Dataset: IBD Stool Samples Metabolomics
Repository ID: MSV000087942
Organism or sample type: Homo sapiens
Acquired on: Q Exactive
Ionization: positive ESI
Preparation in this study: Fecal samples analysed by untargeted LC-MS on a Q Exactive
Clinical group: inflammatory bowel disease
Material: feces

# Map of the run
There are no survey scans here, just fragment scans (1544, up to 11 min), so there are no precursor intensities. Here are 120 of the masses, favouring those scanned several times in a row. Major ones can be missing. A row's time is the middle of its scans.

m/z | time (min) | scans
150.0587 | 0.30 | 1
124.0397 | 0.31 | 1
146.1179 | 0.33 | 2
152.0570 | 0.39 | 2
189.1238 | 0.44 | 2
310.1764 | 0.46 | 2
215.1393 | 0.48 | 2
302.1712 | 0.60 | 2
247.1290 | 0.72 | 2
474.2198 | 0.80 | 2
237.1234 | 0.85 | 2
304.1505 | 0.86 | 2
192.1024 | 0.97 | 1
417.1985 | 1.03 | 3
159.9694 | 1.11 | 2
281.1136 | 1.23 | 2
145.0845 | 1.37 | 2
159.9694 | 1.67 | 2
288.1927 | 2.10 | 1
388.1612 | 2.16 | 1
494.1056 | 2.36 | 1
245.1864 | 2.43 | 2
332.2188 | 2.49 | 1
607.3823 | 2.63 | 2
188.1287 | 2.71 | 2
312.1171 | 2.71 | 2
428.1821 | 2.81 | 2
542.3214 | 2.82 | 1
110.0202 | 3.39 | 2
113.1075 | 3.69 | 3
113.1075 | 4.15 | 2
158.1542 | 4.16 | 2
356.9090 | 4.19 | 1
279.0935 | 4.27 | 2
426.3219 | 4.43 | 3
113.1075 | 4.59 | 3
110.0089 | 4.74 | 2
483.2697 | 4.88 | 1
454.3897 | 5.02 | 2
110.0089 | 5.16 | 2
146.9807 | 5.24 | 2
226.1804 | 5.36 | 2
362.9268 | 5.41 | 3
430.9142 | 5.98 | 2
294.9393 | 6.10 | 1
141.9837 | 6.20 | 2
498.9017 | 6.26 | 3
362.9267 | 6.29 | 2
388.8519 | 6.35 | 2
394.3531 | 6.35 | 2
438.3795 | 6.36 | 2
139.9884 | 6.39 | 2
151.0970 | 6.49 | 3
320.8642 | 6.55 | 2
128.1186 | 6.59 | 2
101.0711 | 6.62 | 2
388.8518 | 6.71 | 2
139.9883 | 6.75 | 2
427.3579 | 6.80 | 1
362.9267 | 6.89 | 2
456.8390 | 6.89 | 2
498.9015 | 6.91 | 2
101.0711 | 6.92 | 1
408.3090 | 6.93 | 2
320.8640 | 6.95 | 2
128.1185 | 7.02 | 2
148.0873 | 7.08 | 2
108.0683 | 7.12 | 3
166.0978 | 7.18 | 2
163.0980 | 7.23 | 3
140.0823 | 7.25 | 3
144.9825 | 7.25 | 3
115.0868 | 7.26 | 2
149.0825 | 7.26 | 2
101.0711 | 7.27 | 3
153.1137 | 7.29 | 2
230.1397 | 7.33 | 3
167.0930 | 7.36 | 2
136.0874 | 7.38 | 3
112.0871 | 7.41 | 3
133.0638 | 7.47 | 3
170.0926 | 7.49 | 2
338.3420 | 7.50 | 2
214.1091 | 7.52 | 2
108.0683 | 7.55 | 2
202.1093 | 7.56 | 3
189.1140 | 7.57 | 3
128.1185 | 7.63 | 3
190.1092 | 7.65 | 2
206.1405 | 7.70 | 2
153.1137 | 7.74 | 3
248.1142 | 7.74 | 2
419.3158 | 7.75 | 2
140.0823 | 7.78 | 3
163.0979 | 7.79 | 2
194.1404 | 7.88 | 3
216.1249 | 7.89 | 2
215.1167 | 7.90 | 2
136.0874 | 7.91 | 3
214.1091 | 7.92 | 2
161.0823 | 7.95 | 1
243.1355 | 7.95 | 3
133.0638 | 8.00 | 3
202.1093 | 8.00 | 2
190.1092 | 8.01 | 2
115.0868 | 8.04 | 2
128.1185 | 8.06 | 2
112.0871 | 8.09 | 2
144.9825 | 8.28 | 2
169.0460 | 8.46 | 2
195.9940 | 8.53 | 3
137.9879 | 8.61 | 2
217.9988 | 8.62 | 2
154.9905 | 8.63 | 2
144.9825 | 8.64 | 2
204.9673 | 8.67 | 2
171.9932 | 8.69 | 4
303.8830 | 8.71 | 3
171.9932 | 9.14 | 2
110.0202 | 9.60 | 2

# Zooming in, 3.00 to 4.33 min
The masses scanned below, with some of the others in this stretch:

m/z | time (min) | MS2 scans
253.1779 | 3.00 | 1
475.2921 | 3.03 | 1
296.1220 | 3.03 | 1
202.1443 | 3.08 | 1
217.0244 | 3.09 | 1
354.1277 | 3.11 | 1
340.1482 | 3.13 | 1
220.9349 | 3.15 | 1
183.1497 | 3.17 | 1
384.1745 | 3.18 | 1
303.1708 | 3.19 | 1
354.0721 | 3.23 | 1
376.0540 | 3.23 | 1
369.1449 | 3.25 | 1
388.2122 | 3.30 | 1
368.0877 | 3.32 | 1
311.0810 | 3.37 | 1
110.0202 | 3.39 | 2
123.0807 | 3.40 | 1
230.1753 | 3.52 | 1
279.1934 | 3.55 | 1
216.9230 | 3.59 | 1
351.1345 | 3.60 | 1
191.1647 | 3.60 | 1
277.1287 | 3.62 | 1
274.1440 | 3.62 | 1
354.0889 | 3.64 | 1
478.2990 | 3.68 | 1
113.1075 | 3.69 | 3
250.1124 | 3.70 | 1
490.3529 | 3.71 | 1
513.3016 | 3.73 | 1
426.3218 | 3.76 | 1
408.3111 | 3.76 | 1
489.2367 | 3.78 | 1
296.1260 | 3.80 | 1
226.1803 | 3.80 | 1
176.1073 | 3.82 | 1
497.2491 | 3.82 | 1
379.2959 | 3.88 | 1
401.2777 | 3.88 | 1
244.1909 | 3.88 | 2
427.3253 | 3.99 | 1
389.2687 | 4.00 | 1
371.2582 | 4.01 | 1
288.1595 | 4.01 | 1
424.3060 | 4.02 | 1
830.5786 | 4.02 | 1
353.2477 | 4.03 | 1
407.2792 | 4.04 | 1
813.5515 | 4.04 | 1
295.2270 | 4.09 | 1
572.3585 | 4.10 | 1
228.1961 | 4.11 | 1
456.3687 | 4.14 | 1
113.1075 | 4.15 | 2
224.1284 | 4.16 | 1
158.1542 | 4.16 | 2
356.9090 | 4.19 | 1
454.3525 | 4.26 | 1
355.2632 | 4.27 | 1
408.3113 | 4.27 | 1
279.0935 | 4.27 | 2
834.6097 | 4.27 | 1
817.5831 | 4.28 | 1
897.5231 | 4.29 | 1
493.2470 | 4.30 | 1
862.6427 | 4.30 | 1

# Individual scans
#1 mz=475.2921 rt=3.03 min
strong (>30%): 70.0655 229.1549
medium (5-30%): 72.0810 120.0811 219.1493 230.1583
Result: Composition C25H39N4O5+; not identified further.
Peak formulas, by exact mass:
70.0655 C4H8N+
72.0810 C4H10N+
120.0811 C8H10N+
219.1493 C13H19N2O+
229.1549 C11H21N2O3+

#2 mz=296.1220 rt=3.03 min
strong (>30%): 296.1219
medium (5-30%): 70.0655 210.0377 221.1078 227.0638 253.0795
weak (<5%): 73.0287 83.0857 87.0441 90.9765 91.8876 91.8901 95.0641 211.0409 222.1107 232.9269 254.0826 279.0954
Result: [M+H]+ of C17H17N3S; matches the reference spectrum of C1CNCCN1C1=Nc2ccccc2Sc2ccccc21. A positional isomer or stereoisomer could give the same spectrum.
Peak formulas, by exact mass:
70.0655 C4H8N+
210.0377 C13H8NS+ (loss of C4H10N2)
221.1078 C15H13N2+ (loss of C2H5NS)
227.0638 C13H11N2S+ (loss of C4H7N)
253.0795 C15H13N2S+ (loss of C2H5N)
279.0954 C17H15N2S+ (loss of NH3)
296.1219 precursor

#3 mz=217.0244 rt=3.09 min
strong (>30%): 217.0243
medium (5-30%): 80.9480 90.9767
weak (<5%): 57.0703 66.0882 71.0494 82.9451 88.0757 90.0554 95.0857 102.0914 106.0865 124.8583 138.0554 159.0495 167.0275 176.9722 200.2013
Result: Low-mass fragments fit 138.0554 C7H8NO2+, 71.0494 C4H7O+.

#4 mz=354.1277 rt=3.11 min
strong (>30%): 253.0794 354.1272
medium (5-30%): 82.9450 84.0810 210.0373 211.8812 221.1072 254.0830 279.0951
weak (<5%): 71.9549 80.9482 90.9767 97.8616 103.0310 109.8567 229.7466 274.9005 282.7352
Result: Tentative formulas, best first: C19H20N3O2S+ 0.32. Losses from the precursor: C2H5NO2 to 279.0951. Low-mass fragments fit 84.0810 C5H10N+.

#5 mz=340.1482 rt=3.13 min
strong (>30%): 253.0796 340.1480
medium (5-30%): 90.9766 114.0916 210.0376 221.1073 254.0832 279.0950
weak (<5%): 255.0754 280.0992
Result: [M+H]+ of C19H21N3OS; best candidate, uncertain: Quetiapine Hydroxy Impurity, OCCN1CCN(C2=Nc3ccccc3Sc3ccccc32)CC1. Class: Benzothiazepines.
Peak formulas, by exact mass:
114.0916 C6H12NO+
210.0376 C13H8NS+ (loss of C6H14N2O)
221.1073 C15H13N2+ (loss of C4H9NOS)
253.0796 C15H13N2S+ (loss of C4H9NO)
279.0950 C17H15N2S+ (loss of C2H7NO)
340.1480 precursor
Ranked candidates for C19H21N3OS [M+H]+:
Quetiapine Hydroxy Impurity, OCCN1CCN(C2=Nc3ccccc3Sc3ccccc32)CC1: 69%
[CH2-][S+]1C2=C(C=C=C2)C(N2CCN(CCO)CC2)=Nc2ccccc21 (in silico): 3%
something else: 28%

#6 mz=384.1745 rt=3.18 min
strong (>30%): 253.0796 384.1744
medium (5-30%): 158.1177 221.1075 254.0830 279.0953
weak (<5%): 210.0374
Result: Level 2: Quetiapine | C21H25N3O2S | [M+H]+ | C1(N2CCN(CCOCCO)CC2)=Nc2ccccc2Sc2ccccc21.
Peak formulas, by exact mass:
158.1177 C8H16NO2+
210.0374 C13H8NS+ (loss of C8H18N2O2)
221.1075 C15H13N2+ (loss of C6H13NO2S)
253.0796 C15H13N2S+ (loss of C6H13NO2)
279.0953 C17H15N2S+ (loss of C4H11NO2)
384.1744 precursor

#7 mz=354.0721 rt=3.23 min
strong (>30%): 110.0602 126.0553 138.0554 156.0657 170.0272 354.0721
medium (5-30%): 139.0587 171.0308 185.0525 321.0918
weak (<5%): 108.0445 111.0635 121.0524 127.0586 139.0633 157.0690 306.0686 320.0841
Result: [M+H]+ of C15H13F2N3O3S. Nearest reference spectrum 4'-O-Demethyl pantoprazole sulfide, [nH]1c(SCc2[nH]ccc(=O)c2OC)nc2ccc(OC(F)F)cc12; the fit is partial, so an isomer is as likely.
Peak formulas, by exact mass:
108.0445 C6H6NO+
110.0602 C6H8NO+
126.0553 C6H8NO2+
138.0554 C7H8NO2+
170.0272 C7H8NO2S+ (loss of C8H6F2N2O)
185.0525 C8H7F2N2O+ (loss of C7H7NO2S)
306.0686 C14H10F2N3O3+ (loss of CH4S)
320.0841 C15H12F2N3O3+ (loss of H2S)
321.0918 C15H13F2N3O3+•
354.0721 precursor

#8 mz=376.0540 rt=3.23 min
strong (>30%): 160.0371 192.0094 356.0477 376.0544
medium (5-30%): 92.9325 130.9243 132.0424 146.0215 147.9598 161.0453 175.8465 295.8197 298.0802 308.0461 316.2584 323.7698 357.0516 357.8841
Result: Appears at about the same time as scan 7, and the two masses fit one molecule, C15H13F2N3O3S, as [M+H]+ there and [M+Na]+ here. Likely 4'-O-Demethyl pantoprazole sulfide, COc1c(CSc2nc3ccc(OC(F)F)cc3[nH]2)[nH]ccc1=O (C15H13F2N3O3S, [M+Na]+). Class: Benzimidazoles.
Peak formulas, by exact mass:
146.0215 C6H5NNaO2+
160.0371 C7H7NNaO2+
356.0477 C15H12FN3NaO3S+ (loss of HF)
376.0544 precursor
Ranked candidates for C15H13F2N3O3S [M+Na]+:
4'-O-Demethyl pantoprazole sulfide, COc1c(CSc2nc3ccc(OC(F)F)cc3[nH]2)[nH]ccc1=O: 72%
COc1c[nH]c(CSc2nc3ccc(OC(F)F)cc3[nH]2)cc1=O (in silico): 3%
something else: 25%

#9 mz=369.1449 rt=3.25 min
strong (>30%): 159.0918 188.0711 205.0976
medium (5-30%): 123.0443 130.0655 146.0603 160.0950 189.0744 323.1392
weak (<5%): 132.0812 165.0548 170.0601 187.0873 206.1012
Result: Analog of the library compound (O=C(CCc1ccccc1)NC(Cc1c[nH]c2ccccc12)C(=O)O); mass difference +31.9898, +O2. Likely C20H20N2O5, observed as [M+H]+. Reads as two more oxygens. The link is tentative.
Peak formulas, by exact mass:
123.0443 C7H7O2+
130.0655 C9H8N+
132.0812 C9H10N+
146.0603 C9H8NO+
159.0918 C10H11N2+
165.0548 C9H9O3+
170.0601 C11H8NO+ (loss of C9H13NO4)
187.0873 C11H11N2O+ (loss of C9H10O4)
188.0711 C11H10NO2+ (loss of C9H11NO3)
205.0976 C11H13N2O2+ (loss of C9H8O3)
323.1392 C19H19N2O3+ (loss of CH2O2)

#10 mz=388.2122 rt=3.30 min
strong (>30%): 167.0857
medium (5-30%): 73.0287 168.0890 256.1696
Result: Composition C22H30NO5+; not identified further.
Peak formulas, by exact mass:
73.0287 C3H5O2+
167.0857 C13H11+
256.1696 C17H22NO+ (loss of C5H8O4)

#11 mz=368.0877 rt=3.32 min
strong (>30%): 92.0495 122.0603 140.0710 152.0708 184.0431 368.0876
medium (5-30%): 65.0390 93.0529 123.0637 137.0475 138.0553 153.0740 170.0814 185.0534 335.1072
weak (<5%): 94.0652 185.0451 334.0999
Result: Neutral formula C16H15F2N3O3S ([M+H]+); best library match Pantoprazole sulfide, SMILES COc1ccnc(CSc2nc3cc(OC(F)F)ccc3[nH]2)c1OC. Regioisomers cannot be ruled out by MS2.
Peak formulas, by exact mass:
92.0495 C6H6N+
94.0652 C6H8N+
122.0603 C7H8NO+
138.0553 C7H8NO2+
152.0708 C8H10NO2+
184.0431 C8H10NO2S+ (loss of C8H6F2N2O)
185.0534 C8H7F2N2O+ (loss of C8H9NO2S)
334.0999 C16H14F2N3O3+ (loss of H2S)
368.0876 precursor

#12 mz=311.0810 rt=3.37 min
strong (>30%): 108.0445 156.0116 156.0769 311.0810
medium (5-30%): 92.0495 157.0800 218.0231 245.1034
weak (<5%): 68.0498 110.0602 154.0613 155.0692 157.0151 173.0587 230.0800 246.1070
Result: Level 2: Sulfadimethoxine | C12H14N4O4S | [M+H]+ | O(C)c1nc(NS(=O)(=O)c2ccc(N)cc2)cc(OC)n1 Could also be Sulfadoxine (COc1ncnc(NS(=O)(=O)c2ccc(N)cc2)c1OC).
Peak formulas, by exact mass:
92.0495 C6H6N+
108.0445 C6H6NO+
110.0602 C6H8NO+
154.0613 C6H8N3O2+ (loss of C6H7NO2S)
156.0116 C6H6NO2S+ (loss of C6H9N3O2)
156.0769 C6H10N3O2+ (loss of C6H5NO2S)
218.0231 C6H8N3O4S+ (loss of C6H7N)
245.1034 C12H13N4O2+ (loss of H2O2S)
311.0810 precursor

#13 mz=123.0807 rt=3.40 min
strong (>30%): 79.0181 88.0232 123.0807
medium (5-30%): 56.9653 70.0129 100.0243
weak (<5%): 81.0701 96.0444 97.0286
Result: C8H11O+; most likely C8H10O as [M+H]+. No structure assigned.
Peak formulas, by exact mass:
79.0181 C5H3O+ (loss of C3H8)
123.0807 precursor

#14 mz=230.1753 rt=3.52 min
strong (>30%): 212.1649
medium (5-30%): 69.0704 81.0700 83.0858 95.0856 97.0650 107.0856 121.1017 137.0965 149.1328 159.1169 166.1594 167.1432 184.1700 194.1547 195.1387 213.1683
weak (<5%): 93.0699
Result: C12H24NO3+; most likely C12H23NO3 as [M+H]+. No structure assigned. Class: Fatty Acyls.
Peak formulas, by exact mass:
69.0704 C5H9+ (loss of C7H15NO3)
81.0700 C6H9+ (loss of C6H15NO3)
83.0858 C6H11+ (loss of C6H13NO3)
93.0699 C7H9+
95.0856 C7H11+ (loss of C5H13NO3)
97.0650 C6H9O+ (loss of C6H15NO2)
107.0856 C8H11+
121.1017 C9H13+
137.0965 C9H13O+
149.1328 C11H17+
159.1169 C12H15+
166.1594 C11H20N+ (loss of CH2O2 + H2O)
167.1432 C11H19O+ (loss of CH5NO2)
184.1700 C11H22NO+ (loss of CH2O2)
194.1547 C12H20NO+ (loss of 2 H2O)
195.1387 C12H19O2+ (loss of H2O + NH3)
212.1649 C12H22NO2+ (loss of H2O)
Ranked candidates for C12H23NO3 [M+H]+:
12-amino-12-oxododecanoic acid, NC(=O)CCCCCCCCCCC(=O)O (in silico): 21%
something else: 79%

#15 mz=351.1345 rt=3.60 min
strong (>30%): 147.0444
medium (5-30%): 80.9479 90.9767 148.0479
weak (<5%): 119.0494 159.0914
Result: [M+H]+ of C20H18N2O4; a weak lead is O=C(C=Cc1ccc(O)cc1)NC(Cc1c[nH]c2ccccc12)C(=O)O or something close to it.
Peak formulas, by exact mass:
147.0444 C9H7O2+
Ranked candidates for C20H18N2O4 [M+H]+:
O=C(C=Cc1ccc(O)cc1)NC(Cc1c[nH]c2ccccc12)C(=O)O: 35%
NC(Cc1c[nH]c2ccccc12)C(=O)OC(=O)C=Cc1ccc(O)cc1: 5%
something else: 60%

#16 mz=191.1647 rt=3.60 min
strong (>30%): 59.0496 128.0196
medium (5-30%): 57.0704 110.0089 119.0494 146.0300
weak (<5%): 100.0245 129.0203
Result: C10H23O3+; most likely C10H22O3 as [M+H]+. No structure assigned. Class: Organooxygen compounds.
Peak formulas, by exact mass:
57.0704 C4H9+ (loss of C6H14O3)
59.0496 C3H7O+ (loss of C7H16O2)
Ranked candidates for C10H22O3 [M+H]+:
1-(1-butoxypropan-2-yloxy)propan-2-ol, CCCCOCC(C)OCC(C)O: 27%
2-(2-butoxypropoxy)propan-1-ol, CCCCOC(C)COC(C)CO: 5%
3-(3-butoxypropoxy)propan-1-ol, CCCCOCCCOCCCO (in silico): 3%
1-(2-butoxypropoxy)propan-2-ol, CCCCOC(C)COCC(C)O: 3%
something else: 62%

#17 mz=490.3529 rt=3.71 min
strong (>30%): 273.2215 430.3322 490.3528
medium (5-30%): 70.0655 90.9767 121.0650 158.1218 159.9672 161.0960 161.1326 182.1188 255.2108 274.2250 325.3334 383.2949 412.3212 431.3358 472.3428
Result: Composition C29H48NO5+; not identified further. Class: Steroids and steroid derivatives.
Peak formulas, by exact mass:
70.0655 C4H8N+
121.0650 C8H9O+
161.0960 C11H13O+
161.1326 C12H17+
182.1188 C10H16NO2+
255.2108 C19H27+
273.2215 C19H29O+
383.2949 C26H39O2+ (loss of C3H9NO3)
412.3212 C27H42NO2+ (loss of C2H6O3)
430.3322 C27H44NO3+ (loss of C2H4O2)
472.3428 C29H46NO4+ (loss of H2O)
490.3528 precursor

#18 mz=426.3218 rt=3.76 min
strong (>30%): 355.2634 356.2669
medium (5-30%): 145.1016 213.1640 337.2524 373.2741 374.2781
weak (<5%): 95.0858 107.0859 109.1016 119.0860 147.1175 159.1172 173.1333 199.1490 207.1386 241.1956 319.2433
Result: cholic acid, CC(CCC(=O)O)C1CCC2C3C(O)CC4CC(O)CCC4(C)C3CC(O)C12C or a close isomer (C24H40O5, [M+NH4]+). Class: Steroids and steroid derivatives.
Peak formulas, by exact mass:
95.0858 C7H11+
119.0860 C9H11+
145.1016 C11H13+
147.1175 C11H15+
159.1172 C12H15+
207.1386 C13H19O2+
213.1640 C16H21+
337.2524 C24H33O+
355.2634 C24H35O2+
373.2741 C24H37O3+ (loss of 2 H2O + NH3)
Ranked candidates for C24H40O5 [M+NH4]+:
cholic acid, CC(CCC(=O)O)C1CCC2C3C(O)CC4CC(O)CCC4(C)C3CC(O)C12C: 45%
Muricholic acid, CC(CCC(=O)O)C1CCC2C3C(O)C(O)C4CC(O)CCC4(C)C3CCC12C: 10%
CC(CCC(=O)O)C1C(O)CC2C3C(O)CC4CCCCC4(C)C3CC(O)C21C: 7%
CC(CCC(=O)O)C1CC(O)C2C3CCC4CC(O)CCC4(C)C3C(O)CC12C: 5%
1,3,12-Trihydroxycholan-24-oic acid, CC(CCC(=O)O)C1CCC2C3CCC4CC(O)CC(O)C4(C)C3CC(O)C12C: 4%
something else: 29%

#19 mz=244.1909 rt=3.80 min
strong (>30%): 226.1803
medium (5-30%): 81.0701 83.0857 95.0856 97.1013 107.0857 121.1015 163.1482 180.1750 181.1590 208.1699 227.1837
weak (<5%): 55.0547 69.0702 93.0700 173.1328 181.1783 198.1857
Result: C13H26NO3+; most likely C13H25NO3 as [M+H]+. No structure assigned. Class: Fatty Acyls.
Peak formulas, by exact mass:
81.0701 C6H9+ (loss of C7H17NO3)
83.0857 C6H11+ (loss of C7H15NO3)
95.0856 C7H11+ (loss of C6H15NO3)
97.1013 C7H13+ (loss of C6H13NO3)
107.0857 C8H11+
121.1015 C9H13+
163.1482 C12H19+
173.1328 C13H17+
180.1750 C12H22N+ (loss of CH2O2 + H2O)
181.1590 C12H21O+ (loss of CH5NO2)
198.1857 C12H24NO+ (loss of CH2O2)
208.1699 C13H22NO+ (loss of 2 H2O)
226.1803 C13H24NO2+ (loss of H2O)
Ranked candidates for C13H25NO3 [M+H]+:
13-amino-13-oxotridecanoic acid, NC(=O)CCCCCCCCCCCC(=O)O (in silico): 21%
something else: 79%

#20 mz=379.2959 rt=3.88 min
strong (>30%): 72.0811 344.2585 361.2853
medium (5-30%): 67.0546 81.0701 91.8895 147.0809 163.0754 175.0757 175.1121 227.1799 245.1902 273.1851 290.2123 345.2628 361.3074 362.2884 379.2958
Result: C22H39N2O3+; most likely C22H38N2O3 as [M+H]+. No structure assigned.
Peak formulas, by exact mass:
67.0546 C5H7+
72.0811 C4H10N+
81.0701 C6H9+
147.0809 C10H11O+
163.0754 C10H11O2+
175.0757 C11H11O2+
175.1121 C12H15O+
245.1902 C17H25O+ (loss of C5H14N2O2)
290.2123 C18H28NO2+ (loss of C4H11NO)
344.2585 C22H34NO2+ (loss of H2O + NH3)
361.2853 C22H37N2O2+ (loss of H2O)
379.2958 precursor

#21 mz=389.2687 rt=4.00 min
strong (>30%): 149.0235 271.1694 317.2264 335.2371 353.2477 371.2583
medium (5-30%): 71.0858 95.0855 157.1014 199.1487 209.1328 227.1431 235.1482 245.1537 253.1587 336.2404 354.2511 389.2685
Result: Composition C24H37O4+; not identified further. Class: Steroids and steroid derivatives.
Peak formulas, by exact mass:
71.0858 C5H11+
95.0855 C7H11+
149.0235 C8H5O3+
157.1014 C12H13+
199.1487 C15H19+ (loss of C9H18O4)
209.1328 C16H17+
227.1431 C16H19O+ (loss of C8H18O3)
245.1537 C16H21O2+ (loss of C8H16O2)
271.1694 C18H23O2+ (loss of C6H14O2)
317.2264 C24H29+
335.2371 C24H31O+ (loss of 3 H2O)
353.2477 C24H33O2+ (loss of 2 H2O)
371.2583 C24H35O3+ (loss of H2O)
389.2685 precursor

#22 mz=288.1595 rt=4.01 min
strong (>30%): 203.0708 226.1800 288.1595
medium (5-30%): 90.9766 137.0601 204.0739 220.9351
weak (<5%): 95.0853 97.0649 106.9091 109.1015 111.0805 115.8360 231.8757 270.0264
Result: Composition C17H22NO3+; not identified further.
Peak formulas, by exact mass:
97.0649 C6H9O+ (loss of C11H13NO2)
111.0805 C7H11O+ (loss of C10H11NO2)
137.0601 C8H9O2+ (loss of C9H13NO)
203.0708 C12H11O3+ (loss of C5H11N)
288.1595 precursor

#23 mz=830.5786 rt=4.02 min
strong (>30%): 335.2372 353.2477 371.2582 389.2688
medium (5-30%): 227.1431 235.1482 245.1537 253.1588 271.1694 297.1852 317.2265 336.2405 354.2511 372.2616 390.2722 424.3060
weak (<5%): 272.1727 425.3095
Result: [2M+NH4]+ of C24H38O5; a weak lead is 3-alpha-7-beta-12-keto, CC(CCC(=O)O)C1CCC2C3C(O)CC4CC(O)CCC4(C)C3CC(=O)C12C or something close to it. This ion alone may not settle the call.
Peak formulas, by exact mass:
227.1431 C16H19O+
235.1482 C18H19+
245.1537 C16H21O2+
253.1588 C18H21O+
271.1694 C18H23O2+
297.1852 C20H25O2+
317.2265 C24H29+
335.2372 C24H31O+
353.2477 C24H33O2+
371.2582 C24H35O3+
389.2688 C24H37O4+
424.3060 C24H42NO5+

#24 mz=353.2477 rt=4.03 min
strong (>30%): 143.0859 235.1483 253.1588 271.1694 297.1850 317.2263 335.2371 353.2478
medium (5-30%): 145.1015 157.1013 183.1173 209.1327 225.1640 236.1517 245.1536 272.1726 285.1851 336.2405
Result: Composition C24H33O2+; not identified further. Class: Steroids and steroid derivatives.
Peak formulas, by exact mass:
143.0859 C11H11+
145.1015 C11H13+
157.1013 C12H13+ (loss of C12H20O2)
183.1173 C14H15+ (loss of C10H18O2)
209.1327 C16H17+ (loss of C8H16O2)
225.1640 C17H21+ (loss of C7H12O2)
235.1483 C18H19+ (loss of C6H14O2)
245.1536 C16H21O2+ (loss of C8H12)
253.1588 C18H21O+ (loss of C6H12O)
271.1694 C18H23O2+ (loss of C6H10)
285.1851 C19H25O2+ (loss of C5H8)
297.1850 C20H25O2+ (loss of C4H8)
317.2263 C24H29+ (loss of 2 H2O)
335.2371 C24H31O+ (loss of H2O)
353.2478 precursor

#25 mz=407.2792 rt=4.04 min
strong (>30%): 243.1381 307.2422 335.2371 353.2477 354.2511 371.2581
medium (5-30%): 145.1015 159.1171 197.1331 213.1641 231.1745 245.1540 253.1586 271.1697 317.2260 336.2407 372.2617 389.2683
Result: Comes out with scan 23, and together they fit one molecule, C24H38O5, as [2M+NH4]+ there and [M+H]+ here. 3-alpha-7-beta-12-keto, C24H38O5, [M+H]+, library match (level 2). SMILES CC(CCC(=O)O)C1CCC2C3C(O)CC4CC(O)CCC4(C)C3CC(=O)C12C.
Peak formulas, by exact mass:
145.1015 C11H13+
159.1171 C12H15+
197.1331 C15H17+
213.1641 C16H21+ (loss of C8H18O5)
231.1745 C16H23O+ (loss of C8H16O4)
245.1540 C16H21O2+ (loss of C8H18O3)
307.2422 C23H31+
335.2371 C24H31O+
353.2477 C24H33O2+ (loss of 3 H2O)
371.2581 C24H35O3+ (loss of 2 H2O)
389.2683 C24H37O4+ (loss of H2O)

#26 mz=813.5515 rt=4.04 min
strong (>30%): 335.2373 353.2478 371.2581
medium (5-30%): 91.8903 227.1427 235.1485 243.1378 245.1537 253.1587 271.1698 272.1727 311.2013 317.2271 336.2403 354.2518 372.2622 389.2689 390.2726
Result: Comes out with scan 25, and the two masses fit one molecule, C24H38O5, as [M+H]+ there and [2M+H]+ here. That would make the ion C48H77O10+.
Peak formulas, by exact mass:
227.1427 C16H19O+
235.1485 C18H19+
243.1378 C16H19O2+
245.1537 C16H21O2+
253.1587 C18H21O+
271.1698 C18H23O2+
311.2013 C21H27O2+
317.2271 C24H29+
335.2373 C24H31O+
353.2478 C24H33O2+
371.2581 C24H35O3+
389.2689 C24H37O4+

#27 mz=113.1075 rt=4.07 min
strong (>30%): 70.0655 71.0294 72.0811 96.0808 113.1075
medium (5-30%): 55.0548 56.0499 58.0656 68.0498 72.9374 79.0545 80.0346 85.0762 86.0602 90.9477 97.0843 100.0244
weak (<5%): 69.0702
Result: Composition C6H13N2+; not identified further.
Peak formulas, by exact mass:
55.0548 C4H7+ (loss of C2H6N2)
56.0499 C3H6N+ (loss of C3H7N)
58.0656 C3H8N+ (loss of C3H5N)
68.0498 C4H6N+ (loss of C2H7N)
69.0702 C5H9+ (loss of CH4N2)
70.0655 C4H8N+ (loss of C2H5N)
72.0811 C4H10N+ (loss of C2H3N)
85.0762 C4H9N2+ (loss of C2H4)
96.0808 C6H10N+ (loss of NH3)
113.1075 precursor

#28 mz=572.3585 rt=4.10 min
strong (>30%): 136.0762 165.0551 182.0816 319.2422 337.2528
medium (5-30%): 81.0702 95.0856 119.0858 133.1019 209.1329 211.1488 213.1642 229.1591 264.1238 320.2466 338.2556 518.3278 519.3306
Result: [M+H]+ of C33H49NO7. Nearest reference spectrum Tyr-CA, CC(CCC(=O)NC(Cc1ccc(O)cc1)C(=O)O)C1CCC2C3C(O)CC4CC(O)CCC4(C)C3CC(O)C12C; the fit is partial, so an isomer is as likely.
Peak formulas, by exact mass:
119.0858 C9H11+
133.1019 C10H13+
136.0762 C8H10NO+
165.0551 C9H9O3+
182.0816 C9H12NO3+
209.1329 C16H17+
211.1488 C16H19+
213.1642 C16H21+
229.1591 C16H21O+
264.1238 C14H18NO4+
319.2422 C24H31+
337.2528 C24H33O+
518.3278 C33H44NO4+ (loss of 3 H2O)

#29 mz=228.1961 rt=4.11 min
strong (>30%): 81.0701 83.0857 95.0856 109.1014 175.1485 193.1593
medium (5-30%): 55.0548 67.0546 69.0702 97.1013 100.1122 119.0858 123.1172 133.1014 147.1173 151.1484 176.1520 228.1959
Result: Composition C13H26NO2+; not identified further. Class: Fatty Acyls.
Peak formulas, by exact mass:
55.0548 C4H7+ (loss of C9H19NO2)
67.0546 C5H7+ (loss of C8H19NO2)
69.0702 C5H9+ (loss of C8H17NO2)
81.0701 C6H9+ (loss of C7H17NO2)
83.0857 C6H11+ (loss of C7H15NO2)
95.0856 C7H11+ (loss of C6H15NO2)
97.1013 C7H13+ (loss of C6H13NO2)
100.1122 C6H14N+ (loss of C7H12O2)
109.1014 C8H13+ (loss of C5H13NO2)
119.0858 C9H11+
123.1172 C9H15+ (loss of C4H11NO2)
133.1014 C10H13+
147.1173 C11H15+
151.1484 C11H19+ (loss of C2H7NO2)
175.1485 C13H19+ (loss of 2 H2O + NH3)
193.1593 C13H21O+ (loss of H2O + NH3)
228.1959 precursor

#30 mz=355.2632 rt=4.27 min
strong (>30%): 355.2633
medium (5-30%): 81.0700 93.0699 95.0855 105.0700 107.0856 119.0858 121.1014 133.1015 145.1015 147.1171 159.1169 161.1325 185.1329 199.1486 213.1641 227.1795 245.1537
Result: Composition C24H35O2+; not identified further. Class: Steroids and steroid derivatives. May be an in-source fragment.
Peak formulas, by exact mass:
81.0700 C6H9+
93.0699 C7H9+
95.0855 C7H11+
105.0700 C8H9+
107.0856 C8H11+
119.0858 C9H11+
121.1014 C9H13+
133.1015 C10H13+
145.1015 C11H13+
147.1171 C11H15+
159.1169 C12H15+ (loss of C12H20O2)
161.1325 C12H17+ (loss of C12H18O2)
185.1329 C14H17+ (loss of C10H18O2)
199.1486 C15H19+ (loss of C9H16O2)
213.1641 C16H21+ (loss of C8H14O2)
227.1795 C17H23+ (loss of C7H12O2)
245.1537 C16H21O2+ (loss of C8H14)
355.2633 precursor

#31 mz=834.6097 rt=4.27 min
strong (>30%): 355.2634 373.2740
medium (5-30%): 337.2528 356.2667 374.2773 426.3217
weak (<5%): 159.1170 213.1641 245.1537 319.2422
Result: Composition C48H84NO10+; not identified further.
Peak formulas, by exact mass:
245.1537 C16H21O2+
319.2422 C24H31+
337.2528 C24H33O+
355.2634 C24H35O2+
373.2740 C24H37O3+
426.3217 C24H44NO5+

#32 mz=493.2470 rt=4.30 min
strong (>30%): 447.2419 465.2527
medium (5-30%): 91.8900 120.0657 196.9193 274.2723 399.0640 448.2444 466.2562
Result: Tentative formulas, best first: C26H38ClN2O5+ 0.08. Losses from the precursor: CO to 465.2527, CH2O2 to 447.2419. Low-mass fragments fit 120.0657 C4H10NO3+.

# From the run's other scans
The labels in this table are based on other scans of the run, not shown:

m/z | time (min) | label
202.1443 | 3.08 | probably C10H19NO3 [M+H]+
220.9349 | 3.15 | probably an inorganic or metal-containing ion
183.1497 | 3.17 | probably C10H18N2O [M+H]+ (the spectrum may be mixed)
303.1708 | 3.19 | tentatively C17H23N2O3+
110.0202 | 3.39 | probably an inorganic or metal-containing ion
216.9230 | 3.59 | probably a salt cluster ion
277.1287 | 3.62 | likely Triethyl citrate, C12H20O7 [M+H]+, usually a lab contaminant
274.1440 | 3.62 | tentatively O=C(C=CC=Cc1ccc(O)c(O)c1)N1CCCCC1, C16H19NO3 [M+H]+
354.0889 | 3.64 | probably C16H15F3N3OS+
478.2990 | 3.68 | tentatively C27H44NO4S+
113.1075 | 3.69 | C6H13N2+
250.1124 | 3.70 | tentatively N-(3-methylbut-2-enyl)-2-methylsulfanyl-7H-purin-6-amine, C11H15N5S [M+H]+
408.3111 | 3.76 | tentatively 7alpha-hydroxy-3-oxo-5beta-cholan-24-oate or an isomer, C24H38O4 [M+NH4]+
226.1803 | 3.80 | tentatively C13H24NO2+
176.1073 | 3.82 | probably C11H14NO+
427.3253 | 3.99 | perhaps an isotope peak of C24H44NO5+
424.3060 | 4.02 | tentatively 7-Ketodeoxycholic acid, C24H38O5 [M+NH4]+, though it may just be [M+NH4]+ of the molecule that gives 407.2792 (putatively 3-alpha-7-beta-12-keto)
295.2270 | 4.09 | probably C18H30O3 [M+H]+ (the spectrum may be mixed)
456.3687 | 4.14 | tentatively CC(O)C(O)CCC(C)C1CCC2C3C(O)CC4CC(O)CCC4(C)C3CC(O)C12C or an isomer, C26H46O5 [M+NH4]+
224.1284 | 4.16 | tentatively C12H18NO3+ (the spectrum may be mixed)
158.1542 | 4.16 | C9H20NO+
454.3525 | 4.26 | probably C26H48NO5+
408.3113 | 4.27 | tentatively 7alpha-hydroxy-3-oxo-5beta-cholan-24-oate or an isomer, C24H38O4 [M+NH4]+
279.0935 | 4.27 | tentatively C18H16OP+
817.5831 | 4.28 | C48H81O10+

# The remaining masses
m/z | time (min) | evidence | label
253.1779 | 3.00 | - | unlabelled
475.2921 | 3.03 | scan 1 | C25H39N4O5+
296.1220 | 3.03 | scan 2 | putatively c1ccc2c(c1)N=C(N1CCNCC1)c1ccccc1S2, C17H17N3S [M+H]+
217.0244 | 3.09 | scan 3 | unlabelled
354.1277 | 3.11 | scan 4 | unlabelled
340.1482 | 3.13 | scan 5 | tentatively Quetiapine Hydroxy Impurity, C19H21N3OS [M+H]+
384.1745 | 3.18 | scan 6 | putatively Quetiapine, C21H25N3O2S [M+H]+
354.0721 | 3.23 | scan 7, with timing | probably [M+H]+ of the molecule that gives 376.0540 (likely 4'-O-Demethyl pantoprazole sulfide)
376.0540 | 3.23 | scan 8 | likely 4'-O-Demethyl pantoprazole sulfide, C15H13F2N3O3S [M+Na]+
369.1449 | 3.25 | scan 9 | probably C20H20N2O5 [M+H]+
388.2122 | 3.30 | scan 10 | C22H30NO5+
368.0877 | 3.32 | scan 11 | putatively Pantoprazole sulfide, C16H15F2N3O3S [M+H]+
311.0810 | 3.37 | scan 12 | putatively Sulfadimethoxine or an isomer, C12H14N4O4S [M+H]+, often an added standard
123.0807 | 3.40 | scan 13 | probably C8H10O [M+H]+
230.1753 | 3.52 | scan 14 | probably C12H23NO3 [M+H]+
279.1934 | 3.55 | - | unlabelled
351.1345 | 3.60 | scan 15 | tentatively O=C(C=Cc1ccc(O)cc1)NC(Cc1c[nH]c2ccccc12)C(=O)O or an isomer, C20H18N2O4 [M+H]+
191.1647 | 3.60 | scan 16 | probably C10H22O3 [M+H]+
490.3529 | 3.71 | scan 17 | C29H48NO5+
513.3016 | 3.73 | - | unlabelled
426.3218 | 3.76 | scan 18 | cholic acid or an isomer, C24H40O5 [M+NH4]+
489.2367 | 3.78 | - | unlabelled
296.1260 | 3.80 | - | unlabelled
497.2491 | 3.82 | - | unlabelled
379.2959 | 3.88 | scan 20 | probably C22H38N2O3 [M+H]+
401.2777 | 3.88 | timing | probably [M+Na]+ of the molecule that gives 379.2959 (C22H38N2O3)
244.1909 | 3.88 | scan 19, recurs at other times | probably C13H25NO3 [M+H]+ (perhaps background, or a peak's tail)
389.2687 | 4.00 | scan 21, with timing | probably [M+H-H2O]+ of the molecule that gives 407.2792 (putatively 3-alpha-7-beta-12-keto)
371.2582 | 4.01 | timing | probably [M+H-2H2O]+ of the molecule that gives 407.2792 (putatively 3-alpha-7-beta-12-keto)
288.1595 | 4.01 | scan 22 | C17H22NO3+
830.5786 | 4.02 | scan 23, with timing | probably [2M+NH4]+ of the molecule that gives 407.2792 (putatively 3-alpha-7-beta-12-keto)
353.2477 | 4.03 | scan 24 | C24H33O2+
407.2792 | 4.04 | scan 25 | putatively 3-alpha-7-beta-12-keto, C24H38O5 [M+H]+
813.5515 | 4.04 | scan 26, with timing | probably [2M+H]+ of the molecule that gives 407.2792 (putatively 3-alpha-7-beta-12-keto)
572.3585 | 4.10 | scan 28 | tentatively Tyr-CA or an isomer, C33H49NO7 [M+H]+
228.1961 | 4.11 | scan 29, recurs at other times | C13H26NO2+ (perhaps background, or a peak's tail)
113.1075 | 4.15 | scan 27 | C6H13N2+
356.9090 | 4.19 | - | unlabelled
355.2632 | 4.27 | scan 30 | C24H35O2+
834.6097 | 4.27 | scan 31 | C48H84NO10+
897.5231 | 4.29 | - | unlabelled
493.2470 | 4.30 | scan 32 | unlabelled
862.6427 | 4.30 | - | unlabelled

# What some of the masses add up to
- At 3.23 min, 2 masses probably come from one molecule, likely 4'-O-Demethyl pantoprazole sulfide (C15H13F2N3O3S): 376.0540 [M+Na]+ and 354.0721 [M+H]+.
- At 3.88 min, 2 masses probably come from one molecule, C22H38N2O3: 379.2959 [M+H]+ and 401.2777 [M+Na]+.
- At 4.04 min, 5 masses probably come from one molecule, putatively 3-alpha-7-beta-12-keto (C24H38O5): 407.2792 [M+H]+, 389.2687 [M+H-H2O]+, 371.2582 [M+H-2H2O]+, 813.5515 [2M+H]+ and 830.5786 [2M+NH4]+.